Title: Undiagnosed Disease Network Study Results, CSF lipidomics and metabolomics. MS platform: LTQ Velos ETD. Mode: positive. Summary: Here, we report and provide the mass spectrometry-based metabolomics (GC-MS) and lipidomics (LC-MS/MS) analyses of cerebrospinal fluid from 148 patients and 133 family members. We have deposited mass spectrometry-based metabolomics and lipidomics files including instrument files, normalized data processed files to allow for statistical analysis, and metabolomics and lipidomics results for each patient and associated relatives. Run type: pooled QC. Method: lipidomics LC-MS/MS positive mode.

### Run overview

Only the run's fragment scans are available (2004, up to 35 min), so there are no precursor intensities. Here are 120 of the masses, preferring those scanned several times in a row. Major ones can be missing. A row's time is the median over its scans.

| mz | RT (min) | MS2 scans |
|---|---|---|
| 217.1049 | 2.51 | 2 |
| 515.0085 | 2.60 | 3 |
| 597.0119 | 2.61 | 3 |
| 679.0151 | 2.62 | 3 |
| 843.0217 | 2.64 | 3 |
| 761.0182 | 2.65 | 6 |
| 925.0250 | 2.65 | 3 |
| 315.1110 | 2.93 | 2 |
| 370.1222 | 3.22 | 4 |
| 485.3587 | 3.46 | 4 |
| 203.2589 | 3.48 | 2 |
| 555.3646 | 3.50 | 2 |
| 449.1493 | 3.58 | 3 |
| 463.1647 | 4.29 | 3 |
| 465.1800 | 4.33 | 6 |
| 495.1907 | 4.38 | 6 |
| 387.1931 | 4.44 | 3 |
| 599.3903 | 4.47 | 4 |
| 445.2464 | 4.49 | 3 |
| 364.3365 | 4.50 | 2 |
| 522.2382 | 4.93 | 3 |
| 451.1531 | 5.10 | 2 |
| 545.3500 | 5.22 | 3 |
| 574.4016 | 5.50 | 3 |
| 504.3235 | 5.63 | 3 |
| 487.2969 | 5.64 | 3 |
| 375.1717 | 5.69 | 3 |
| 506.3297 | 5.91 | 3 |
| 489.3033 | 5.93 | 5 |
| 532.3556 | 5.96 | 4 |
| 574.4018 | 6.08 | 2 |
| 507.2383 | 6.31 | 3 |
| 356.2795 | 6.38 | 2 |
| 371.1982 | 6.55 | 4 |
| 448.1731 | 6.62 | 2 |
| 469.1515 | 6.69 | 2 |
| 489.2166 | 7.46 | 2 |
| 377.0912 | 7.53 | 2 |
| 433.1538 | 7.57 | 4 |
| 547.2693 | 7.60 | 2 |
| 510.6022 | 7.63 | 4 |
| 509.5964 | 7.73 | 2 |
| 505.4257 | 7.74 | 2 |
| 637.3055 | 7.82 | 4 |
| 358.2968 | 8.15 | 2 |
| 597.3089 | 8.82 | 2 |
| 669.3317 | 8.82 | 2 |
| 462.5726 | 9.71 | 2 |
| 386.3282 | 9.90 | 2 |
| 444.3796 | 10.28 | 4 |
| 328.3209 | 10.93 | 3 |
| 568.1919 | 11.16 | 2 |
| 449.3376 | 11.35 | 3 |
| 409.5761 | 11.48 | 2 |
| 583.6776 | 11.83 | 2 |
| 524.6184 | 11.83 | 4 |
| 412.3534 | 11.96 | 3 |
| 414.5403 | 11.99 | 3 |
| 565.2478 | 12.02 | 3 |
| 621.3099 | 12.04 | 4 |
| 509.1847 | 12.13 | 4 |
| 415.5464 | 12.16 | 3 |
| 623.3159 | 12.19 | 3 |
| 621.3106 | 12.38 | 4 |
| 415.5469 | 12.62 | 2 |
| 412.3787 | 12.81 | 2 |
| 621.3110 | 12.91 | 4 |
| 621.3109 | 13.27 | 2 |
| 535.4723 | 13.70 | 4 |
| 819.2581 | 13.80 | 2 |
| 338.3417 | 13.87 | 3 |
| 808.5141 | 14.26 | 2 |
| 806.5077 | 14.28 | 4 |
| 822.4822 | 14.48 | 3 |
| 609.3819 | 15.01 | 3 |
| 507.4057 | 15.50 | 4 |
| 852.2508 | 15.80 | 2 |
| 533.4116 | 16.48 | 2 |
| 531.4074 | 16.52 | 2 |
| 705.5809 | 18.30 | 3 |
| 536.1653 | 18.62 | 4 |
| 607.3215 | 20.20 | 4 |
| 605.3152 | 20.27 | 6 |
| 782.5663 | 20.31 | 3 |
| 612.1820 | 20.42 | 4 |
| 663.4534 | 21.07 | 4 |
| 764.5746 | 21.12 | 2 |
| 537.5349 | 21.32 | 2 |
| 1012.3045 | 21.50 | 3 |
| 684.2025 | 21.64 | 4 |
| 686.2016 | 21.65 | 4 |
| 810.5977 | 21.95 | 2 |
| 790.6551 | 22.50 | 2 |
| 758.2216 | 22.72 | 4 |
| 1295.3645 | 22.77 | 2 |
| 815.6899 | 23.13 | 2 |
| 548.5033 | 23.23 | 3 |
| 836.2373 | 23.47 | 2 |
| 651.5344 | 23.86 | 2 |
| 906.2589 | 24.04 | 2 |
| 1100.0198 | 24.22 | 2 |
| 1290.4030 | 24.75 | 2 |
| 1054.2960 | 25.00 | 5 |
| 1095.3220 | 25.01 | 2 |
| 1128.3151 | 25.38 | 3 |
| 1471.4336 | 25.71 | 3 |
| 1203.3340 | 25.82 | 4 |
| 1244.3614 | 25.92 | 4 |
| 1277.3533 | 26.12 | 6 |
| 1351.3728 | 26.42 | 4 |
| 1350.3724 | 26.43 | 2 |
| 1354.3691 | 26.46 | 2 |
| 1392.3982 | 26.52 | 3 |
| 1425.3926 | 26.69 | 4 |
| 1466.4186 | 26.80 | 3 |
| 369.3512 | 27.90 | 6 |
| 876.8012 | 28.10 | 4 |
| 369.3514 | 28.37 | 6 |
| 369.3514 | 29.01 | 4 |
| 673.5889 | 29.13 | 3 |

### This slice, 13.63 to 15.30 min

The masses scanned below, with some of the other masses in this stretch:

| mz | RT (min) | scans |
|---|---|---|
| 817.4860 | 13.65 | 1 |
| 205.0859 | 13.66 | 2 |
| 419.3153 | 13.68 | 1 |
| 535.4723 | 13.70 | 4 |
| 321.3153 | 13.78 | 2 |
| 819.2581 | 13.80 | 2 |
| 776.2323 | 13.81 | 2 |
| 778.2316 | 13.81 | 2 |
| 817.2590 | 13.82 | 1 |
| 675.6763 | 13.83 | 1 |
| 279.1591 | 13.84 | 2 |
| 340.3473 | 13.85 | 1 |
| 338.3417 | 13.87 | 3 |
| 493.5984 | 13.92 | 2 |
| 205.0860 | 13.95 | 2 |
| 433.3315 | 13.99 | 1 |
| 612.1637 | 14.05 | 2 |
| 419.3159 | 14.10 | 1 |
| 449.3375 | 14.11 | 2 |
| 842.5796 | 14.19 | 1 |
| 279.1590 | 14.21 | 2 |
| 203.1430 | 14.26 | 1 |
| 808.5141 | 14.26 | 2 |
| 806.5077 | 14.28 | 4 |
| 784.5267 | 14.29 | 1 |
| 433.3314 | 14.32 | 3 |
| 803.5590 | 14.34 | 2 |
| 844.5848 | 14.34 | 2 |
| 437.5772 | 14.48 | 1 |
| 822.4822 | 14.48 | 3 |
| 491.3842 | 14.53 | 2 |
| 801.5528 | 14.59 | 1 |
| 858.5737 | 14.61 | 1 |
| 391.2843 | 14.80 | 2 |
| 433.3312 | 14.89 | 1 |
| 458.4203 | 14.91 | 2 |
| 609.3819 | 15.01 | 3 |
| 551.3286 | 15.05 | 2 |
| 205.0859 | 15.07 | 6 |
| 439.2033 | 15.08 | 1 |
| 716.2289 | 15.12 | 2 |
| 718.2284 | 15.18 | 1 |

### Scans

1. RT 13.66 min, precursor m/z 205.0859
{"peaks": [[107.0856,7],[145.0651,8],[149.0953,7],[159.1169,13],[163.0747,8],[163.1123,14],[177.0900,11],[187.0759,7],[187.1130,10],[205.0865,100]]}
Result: Tentative composition C12H13O3+.

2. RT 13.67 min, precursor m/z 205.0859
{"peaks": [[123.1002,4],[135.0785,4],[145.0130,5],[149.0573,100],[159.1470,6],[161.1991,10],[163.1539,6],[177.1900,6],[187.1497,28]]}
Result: The ion is C12H13O3+. This scan alone may not settle the call. Much of the strong signal is not assigned to this ion.

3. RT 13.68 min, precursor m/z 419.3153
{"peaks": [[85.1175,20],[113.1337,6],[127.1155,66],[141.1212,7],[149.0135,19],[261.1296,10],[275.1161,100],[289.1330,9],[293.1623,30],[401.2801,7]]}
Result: Tentative composition C26H43O4+. This scan alone may not settle the call. Much of the strong signal is not assigned to this ion.

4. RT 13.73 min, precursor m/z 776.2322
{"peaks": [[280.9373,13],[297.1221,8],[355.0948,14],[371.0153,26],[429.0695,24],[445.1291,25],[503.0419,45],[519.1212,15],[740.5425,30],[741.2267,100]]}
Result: Reads as siloxane background ion. This scan alone may not settle the call. Estimated probability 0.93.

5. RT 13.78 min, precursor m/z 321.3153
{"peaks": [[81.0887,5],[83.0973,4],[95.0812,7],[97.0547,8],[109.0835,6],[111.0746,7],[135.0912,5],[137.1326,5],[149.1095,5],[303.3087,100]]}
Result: The ion is C22H41O+. This scan alone may not settle the call.

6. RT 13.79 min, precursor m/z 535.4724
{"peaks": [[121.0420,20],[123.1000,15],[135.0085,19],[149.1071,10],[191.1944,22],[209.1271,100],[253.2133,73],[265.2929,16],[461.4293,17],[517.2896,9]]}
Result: The ion is C34H63O4+. This scan alone may not settle the call.

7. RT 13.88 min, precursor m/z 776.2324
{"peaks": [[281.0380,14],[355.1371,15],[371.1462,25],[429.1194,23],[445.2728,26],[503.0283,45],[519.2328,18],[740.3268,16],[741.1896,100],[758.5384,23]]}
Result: Reads as siloxane background ion. This scan alone may not settle the call. Estimated probability 0.93.

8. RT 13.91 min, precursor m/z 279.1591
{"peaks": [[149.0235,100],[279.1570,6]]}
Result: Ion C16H23O4+, likely [M+H]+ of C16H22O4; structure open. Estimated probability 0.78.
Peak formulas, by exact mass: 149.0235: C8H5O3+ | 279.1570: C16H23O4+ precursor
Candidates for C16H22O4 [M+H]+, with the chance of each: Dibutyl phthalate, CCCCOC(=O)c1ccccc1C(=O)OCCCC, p=0.30 | Octyl hydrogen phthalate, CCCCCCCCOC(=O)c1ccccc1C(=O)O, p=0.07 | Diisobutyl phthalate, CC(C)COC(=O)c1ccccc1C(=O)OCC(C)C, p=0.07 | not listed, p=0.56

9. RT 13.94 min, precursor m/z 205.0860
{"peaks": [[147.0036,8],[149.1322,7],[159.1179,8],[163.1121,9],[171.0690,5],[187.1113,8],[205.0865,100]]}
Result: The ion is C12H13O3+. This scan alone may not settle the call.

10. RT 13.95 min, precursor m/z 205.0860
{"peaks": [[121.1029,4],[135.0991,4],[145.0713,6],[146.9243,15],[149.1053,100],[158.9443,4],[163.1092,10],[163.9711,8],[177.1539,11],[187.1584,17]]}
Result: The ion is C12H13O3+. This scan alone may not settle the call. Much of the strong signal is not assigned to this ion.

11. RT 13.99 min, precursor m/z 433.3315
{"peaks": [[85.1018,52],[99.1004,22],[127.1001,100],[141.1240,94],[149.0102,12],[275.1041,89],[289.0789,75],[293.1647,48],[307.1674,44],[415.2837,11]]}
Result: Tentative composition C27H45O4+. This scan alone may not settle the call. Much of the strong signal is not assigned to this ion.

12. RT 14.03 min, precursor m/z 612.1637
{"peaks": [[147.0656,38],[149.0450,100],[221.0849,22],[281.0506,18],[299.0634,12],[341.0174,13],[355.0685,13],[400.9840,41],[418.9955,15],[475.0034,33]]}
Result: Low-mass fragments fit 149.0450 C5H9O5+, 147.0656 C6H11O4+. Formula: undetermined. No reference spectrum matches.

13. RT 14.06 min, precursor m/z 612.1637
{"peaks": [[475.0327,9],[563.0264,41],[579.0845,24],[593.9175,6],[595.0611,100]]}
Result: Reads as siloxane background ion. This scan alone may not settle the call. Estimated probability 0.93.

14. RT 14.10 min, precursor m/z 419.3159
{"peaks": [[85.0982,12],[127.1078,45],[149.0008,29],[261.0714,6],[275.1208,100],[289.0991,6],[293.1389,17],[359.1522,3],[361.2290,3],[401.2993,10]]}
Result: Tentative composition C26H43O4+. This scan alone may not settle the call. Much of the strong signal is not assigned to this ion.

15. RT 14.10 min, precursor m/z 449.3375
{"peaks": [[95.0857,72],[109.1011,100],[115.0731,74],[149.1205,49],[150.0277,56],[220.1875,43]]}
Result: Tentative composition C26H45N2O4+. This scan alone may not settle the call. Estimated probability 0.85.
Peak formulas, by exact mass: 95.0857: C7H11+ | 109.1011: C8H13+ | 149.1205: C10H15N+•

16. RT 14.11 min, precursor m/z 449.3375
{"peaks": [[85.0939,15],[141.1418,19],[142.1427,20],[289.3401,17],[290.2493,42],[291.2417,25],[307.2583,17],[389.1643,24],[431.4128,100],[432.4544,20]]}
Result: Tentative composition C26H45N2O4+. This scan alone may not settle the call. Much of the strong signal is not assigned to this ion.

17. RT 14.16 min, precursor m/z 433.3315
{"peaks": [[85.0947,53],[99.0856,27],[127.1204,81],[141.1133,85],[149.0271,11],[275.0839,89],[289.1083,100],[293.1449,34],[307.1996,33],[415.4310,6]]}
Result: Tentative composition C27H45O4+. This scan alone may not settle the call. Much of the strong signal is not assigned to this ion.

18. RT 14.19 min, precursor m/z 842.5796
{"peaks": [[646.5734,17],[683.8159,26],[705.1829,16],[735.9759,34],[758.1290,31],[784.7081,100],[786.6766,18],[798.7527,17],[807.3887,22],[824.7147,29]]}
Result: Tentative composition C50H76N5O6+. This ion alone may not settle the call. Much of the strong signal is not assigned to this ion.

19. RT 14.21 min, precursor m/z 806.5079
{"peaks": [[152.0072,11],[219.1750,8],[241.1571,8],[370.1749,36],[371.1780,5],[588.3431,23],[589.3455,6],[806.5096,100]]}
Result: [M+Na]+ of C48H69N3O6; a weak lead is CC(C)Cc1cc(Cn2c(=O)n(Cc3cc(CC(C)C)c(O)c(C(C)(C)C)c3)c(=O)n(Cc3cc(CC(C)C)c(O)c(C(C)(C)C)c3)c2=O)cc(C(C)(C)C)c1O or something close to it. Estimated probability 0.50.
Peak formulas, by exact mass: 152.0072: C3H3N3NaO3+ | 219.1750: C15H23O+ | 241.1571: C15H22NaO+ | 370.1749: C18H25N3NaO4+ | 806.5096: C48H69N3NaO6+ precursor

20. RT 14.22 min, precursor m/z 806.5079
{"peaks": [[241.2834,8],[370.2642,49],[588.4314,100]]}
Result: Ion C48H69N3NaO6+, likely [M+Na]+ of C48H69N3O6; structure open. This scan alone may not settle the call. Estimated probability 0.75.
Peak formulas, by exact mass: 588.4314: C41H54N3+

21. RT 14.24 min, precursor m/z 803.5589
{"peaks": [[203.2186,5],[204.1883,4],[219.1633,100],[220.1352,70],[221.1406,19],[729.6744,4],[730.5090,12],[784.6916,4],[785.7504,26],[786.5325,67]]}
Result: Tentative composition C48H73N4O6+. What was isolated is the M+2 isotope of that ion.

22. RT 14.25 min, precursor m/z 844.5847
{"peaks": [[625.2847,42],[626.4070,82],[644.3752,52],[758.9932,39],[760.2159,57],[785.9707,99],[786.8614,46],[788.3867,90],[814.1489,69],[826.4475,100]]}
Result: Tentative composition C49H83NO8P+. Much of the strong signal is not assigned to this ion.

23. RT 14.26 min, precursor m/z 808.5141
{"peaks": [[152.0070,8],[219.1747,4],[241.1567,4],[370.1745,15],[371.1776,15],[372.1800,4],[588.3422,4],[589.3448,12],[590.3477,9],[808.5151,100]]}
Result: Tentative composition C48H69N3NaO6+. What was isolated is the M+2 isotope of that ion. Estimated probability 0.69.

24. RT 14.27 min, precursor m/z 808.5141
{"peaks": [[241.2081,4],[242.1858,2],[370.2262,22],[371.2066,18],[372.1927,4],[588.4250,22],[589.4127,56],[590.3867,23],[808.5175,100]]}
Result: Tentative composition C48H69N3NaO6+. What was isolated is the M+2 isotope of that ion. Estimated probability 0.67.

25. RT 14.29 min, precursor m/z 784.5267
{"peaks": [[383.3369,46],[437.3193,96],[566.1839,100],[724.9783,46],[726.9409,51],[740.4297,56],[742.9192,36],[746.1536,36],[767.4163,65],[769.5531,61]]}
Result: Elutes with scan 19, and together they fit one molecule, C48H69N3O6, as [M+Na]+ there and [M+H]+ here. That would make the ion C48H70N3O6+.

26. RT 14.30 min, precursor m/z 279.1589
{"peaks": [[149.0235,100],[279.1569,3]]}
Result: Ion C16H23O4+, likely [M+H]+ of C16H22O4; structure open. Estimated probability 0.79. Class: Benzene and substituted derivatives.
Peak formulas, by exact mass: 149.0235: C8H5O3+ | 279.1569: C16H23O4+ precursor
Candidates for C16H22O4 [M+H]+, with the chance of each: Dibutyl phthalate, CCCCOC(=O)c1ccccc1C(=O)OCCCC, p=0.30 | Diisobutyl phthalate, CC(C)COC(=O)c1ccccc1C(=O)OCC(C)C, p=0.05 | Octyl hydrogen phthalate, CCCCCCCCOC(=O)c1ccccc1C(=O)O, p=0.05 | not listed, p=0.60

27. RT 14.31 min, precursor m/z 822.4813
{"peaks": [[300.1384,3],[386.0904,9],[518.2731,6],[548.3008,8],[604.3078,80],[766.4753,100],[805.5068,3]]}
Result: Tentative composition C48H69KN3O6+. This ion alone may not settle the call.

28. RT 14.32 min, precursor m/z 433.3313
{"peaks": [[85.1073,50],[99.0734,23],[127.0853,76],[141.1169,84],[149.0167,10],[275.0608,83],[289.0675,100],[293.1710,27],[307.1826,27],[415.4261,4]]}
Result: Tentative composition C27H45O4+. This scan alone may not settle the call. Much of the strong signal is not assigned to this ion.

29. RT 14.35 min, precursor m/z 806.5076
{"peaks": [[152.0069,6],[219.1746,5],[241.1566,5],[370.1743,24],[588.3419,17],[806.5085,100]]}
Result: [M+Na]+ of C48H69N3O6; a weak lead is CC(C)Cc1cc(Cn2c(=O)n(Cc3cc(CC(C)C)c(O)c(C(C)(C)C)c3)c(=O)n(Cc3cc(CC(C)C)c(O)c(C(C)(C)C)c3)c2=O)cc(C(C)(C)C)c1O or something close to it. Estimated probability 0.51.
Peak formulas, by exact mass: 152.0069: C3H3N3NaO3+ | 219.1746: C15H23O+ | 241.1566: C15H22NaO+ | 370.1743: C18H25N3NaO4+ | 806.5085: C48H69N3NaO6+ precursor

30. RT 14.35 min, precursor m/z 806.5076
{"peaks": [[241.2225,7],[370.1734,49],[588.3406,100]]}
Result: Tentatively Irganox 3114, CC(C)(C)c1cc(Cn2c(=O)n(Cc3cc(C(C)(C)C)c(O)c(C(C)(C)C)c3)c(=O)n(Cc3cc(C(C)(C)C)c(O)c(C(C)(C)C)c3)c2=O)cc(C(C)(C)C)c1O (C48H69N3O6, [M+Na]+). Estimated probability 0.68.
Peak formulas, by exact mass: 370.1734: C18H25N3NaO4+ | 588.3406: C33H47N3NaO5+
Candidates for C48H69N3O6 [M+Na]+, with the chance of each: Irganox 3114, CC(C)(C)c1cc(Cn2c(=O)n(Cc3cc(C(C)(C)C)c(O)c(C(C)(C)C)c3)c(=O)n(Cc3cc(C(C)(C)C)c(O)c(C(C)(C)C)c3)c2=O)cc(C(C)(C)C)c1O, p=0.68 | CC(C)(C)c1cc(Cn2c(=O)n(Cc3cc(C(C)(C)C)c(O)c(C(C)(C)C)c3)c(=O)n(Cc3cc(C(C)(C)C)c(O)c(C(C)(C)CO)c3)c2=O)cc(C(C)(C)C)c1 (in silico), p=0.04 | not listed, p=0.28

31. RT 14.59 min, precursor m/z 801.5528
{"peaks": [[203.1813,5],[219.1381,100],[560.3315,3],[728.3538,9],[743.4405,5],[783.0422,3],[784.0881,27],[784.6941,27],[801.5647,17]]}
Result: Ion C48H73N4O6+, likely [M+NH4]+ of C48H69N3O6; structure open. This ion alone may not settle the call. Estimated probability 0.75.
Peak formulas, by exact mass: 219.1381: C14H19O2+

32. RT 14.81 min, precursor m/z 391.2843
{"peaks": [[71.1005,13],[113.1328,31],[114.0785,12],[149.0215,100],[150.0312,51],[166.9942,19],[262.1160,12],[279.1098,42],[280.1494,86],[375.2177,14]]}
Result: Tentative composition C24H39O4+. Much of the strong signal is not assigned to this ion.

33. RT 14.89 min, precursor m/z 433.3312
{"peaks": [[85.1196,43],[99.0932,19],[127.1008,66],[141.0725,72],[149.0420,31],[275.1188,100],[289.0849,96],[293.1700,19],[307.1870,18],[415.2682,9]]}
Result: Tentative composition C27H45O4+. This scan alone may not settle the call. Much of the strong signal is not assigned to this ion.

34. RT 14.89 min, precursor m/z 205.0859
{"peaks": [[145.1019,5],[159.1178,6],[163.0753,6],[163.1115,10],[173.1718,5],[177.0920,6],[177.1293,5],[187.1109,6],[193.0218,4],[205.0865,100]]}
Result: Tentative composition C12H13O3+.

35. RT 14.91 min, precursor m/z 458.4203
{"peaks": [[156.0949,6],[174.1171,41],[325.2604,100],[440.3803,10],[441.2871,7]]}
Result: Tentative composition C27H56NO4+. This scan alone may not settle the call. Much of the strong signal is not assigned to this ion.

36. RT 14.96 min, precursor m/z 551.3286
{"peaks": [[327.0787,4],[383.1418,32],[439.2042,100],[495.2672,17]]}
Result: Tentatively bis(2,4-ditert-butylphenyl) phenyl phosphate, CC(C)(C)c1ccc(OP(=O)(Oc2ccccc2)Oc2ccc(C(C)(C)C)cc2C(C)(C)C)c(C(C)(C)C)c1 (C34H47O4P, [M+H]+). Estimated probability 0.55.
Peak formulas, by exact mass: 383.1418: C22H24O4P+ | 439.2042: C26H32O4P+ | 495.2672: C30H40O4P+
Candidates for C34H47O4P [M+H]+, with the chance of each: bis(2,4-ditert-butylphenyl) phenyl phosphate, CC(C)(C)c1ccc(OP(=O)(Oc2ccccc2)Oc2ccc(C(C)(C)C)cc2C(C)(C)C)c(C(C)(C)C)c1, p=0.55 | not listed, p=0.45

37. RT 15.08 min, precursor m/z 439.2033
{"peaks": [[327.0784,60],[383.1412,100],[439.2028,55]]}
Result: Ion C26H32O4P+, likely [M+H]+ of C26H31O4P; structure open. Estimated probability 0.78.
Peak formulas, by exact mass: 327.0784: C18H16O4P+ | 383.1412: C22H24O4P+ | 439.2028: C26H32O4P+ precursor

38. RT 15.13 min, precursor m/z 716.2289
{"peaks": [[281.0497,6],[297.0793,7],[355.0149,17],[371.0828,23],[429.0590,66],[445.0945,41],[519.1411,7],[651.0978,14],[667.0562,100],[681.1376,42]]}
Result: Reads as siloxane background ion. This scan alone may not settle the call. Estimated probability 0.93.

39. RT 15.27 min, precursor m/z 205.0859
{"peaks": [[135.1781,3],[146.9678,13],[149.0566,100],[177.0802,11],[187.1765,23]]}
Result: Tentative composition C12H13O3+. This scan alone may not settle the call. Much of the strong signal is not assigned to this ion.

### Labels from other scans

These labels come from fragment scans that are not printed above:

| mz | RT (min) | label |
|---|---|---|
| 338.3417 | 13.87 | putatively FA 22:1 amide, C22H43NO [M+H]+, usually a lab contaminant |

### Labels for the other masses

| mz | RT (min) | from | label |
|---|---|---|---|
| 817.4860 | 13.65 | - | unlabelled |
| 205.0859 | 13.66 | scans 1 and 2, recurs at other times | tentatively C12H13O3+ (perhaps background, or a peak's tail) |
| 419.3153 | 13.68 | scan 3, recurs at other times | tentatively C26H43O4+ (the spectrum may be mixed) (perhaps background, or a peak's tail) |
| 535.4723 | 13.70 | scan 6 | probably C34H63O4+ |
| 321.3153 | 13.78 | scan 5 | probably C22H41O+ |
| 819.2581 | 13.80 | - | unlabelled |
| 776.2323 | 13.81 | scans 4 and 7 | probably a siloxane background ion |
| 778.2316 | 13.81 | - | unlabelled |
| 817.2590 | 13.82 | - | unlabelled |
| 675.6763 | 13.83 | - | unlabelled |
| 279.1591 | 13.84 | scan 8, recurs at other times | probably C16H22O4 [M+H]+ (perhaps background, or a peak's tail) |
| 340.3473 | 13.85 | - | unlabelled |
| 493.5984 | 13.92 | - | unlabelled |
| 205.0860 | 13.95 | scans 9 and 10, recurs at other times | probably C12H13O3+ (perhaps background, or a peak's tail) |
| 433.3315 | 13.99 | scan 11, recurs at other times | tentatively C27H45O4+ (the spectrum may be mixed) (perhaps background, or a peak's tail) |
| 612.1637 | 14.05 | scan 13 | probably a siloxane background ion |
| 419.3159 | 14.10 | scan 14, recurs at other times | tentatively C26H43O4+ (the spectrum may be mixed) (perhaps background, or a peak's tail) |
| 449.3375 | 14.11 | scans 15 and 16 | tentatively C26H45N2O4+ |
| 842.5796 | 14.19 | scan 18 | tentatively C50H76N5O6+ (the spectrum may be mixed) |
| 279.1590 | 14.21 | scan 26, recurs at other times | probably C16H22O4 [M+H]+ (perhaps background, or a peak's tail) |
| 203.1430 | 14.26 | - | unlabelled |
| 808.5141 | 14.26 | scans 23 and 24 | perhaps an isotope peak of C48H69N3NaO6+ |
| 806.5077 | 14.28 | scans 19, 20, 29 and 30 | tentatively CC(C)Cc1cc(Cn2c(=O)n(Cc3cc(CC(C)C)c(O)c(C(C)(C)C)c3)c(=O)n(Cc3cc(CC(C)C)c(O)c(C(C)(C)C)c3)c2=O)cc(C(C)(C)C)c1O or an isomer, C48H69N3O6 [M+Na]+, usually a lab contaminant |
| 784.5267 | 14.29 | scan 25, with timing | probably [M+H]+ of the molecule that gives 806.5077 (C48H69N3O6), usually a lab contaminant |
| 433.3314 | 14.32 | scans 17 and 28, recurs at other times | tentatively C27H45O4+ (the spectrum may be mixed) (perhaps background, or a peak's tail) |
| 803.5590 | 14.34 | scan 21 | perhaps an isotope peak of C48H73N4O6+ |
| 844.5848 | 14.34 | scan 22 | tentatively C49H83NO8P+ (the spectrum may be mixed) |
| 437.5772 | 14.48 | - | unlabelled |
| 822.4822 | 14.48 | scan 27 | tentatively C48H69KN3O6+ |
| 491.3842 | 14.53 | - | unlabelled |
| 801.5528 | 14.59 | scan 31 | probably C48H69N3O6 [M+NH4]+ |
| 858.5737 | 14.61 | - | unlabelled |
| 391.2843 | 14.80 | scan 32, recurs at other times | tentatively C24H39O4+ (the spectrum may be mixed) (perhaps background, or a peak's tail) |
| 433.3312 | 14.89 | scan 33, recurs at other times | tentatively C27H45O4+ (the spectrum may be mixed) (perhaps background, or a peak's tail) |
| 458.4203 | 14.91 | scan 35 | tentatively C27H56NO4+ (the spectrum may be mixed) |
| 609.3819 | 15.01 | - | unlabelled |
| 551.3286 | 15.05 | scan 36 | tentatively bis(2,4-ditert-butylphenyl) phenyl phosphate, C34H47O4P [M+H]+, usually a lab contaminant |
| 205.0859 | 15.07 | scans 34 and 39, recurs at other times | tentatively C12H13O3+ (perhaps background, or a peak's tail) |
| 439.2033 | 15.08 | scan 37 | probably C26H31O4P [M+H]+ |
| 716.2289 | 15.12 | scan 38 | probably a siloxane background ion |
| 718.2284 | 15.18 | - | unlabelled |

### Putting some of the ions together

- At 14.28 min, 2 masses probably come from one molecule, tentatively CC(C)Cc1cc(Cn2c(=O)n(Cc3cc(CC(C)C)c(O)c(C(C)(C)C)c3)c(=O)n(Cc3cc(CC(C)C)c(O)c(C(C)(C)C)c3)c2=O)cc(C(C)(C)C)c1O or an isomer (C48H69N3O6), usually a lab contaminant: 806.5077 [M+Na]+ and 784.5267 [M+H]+.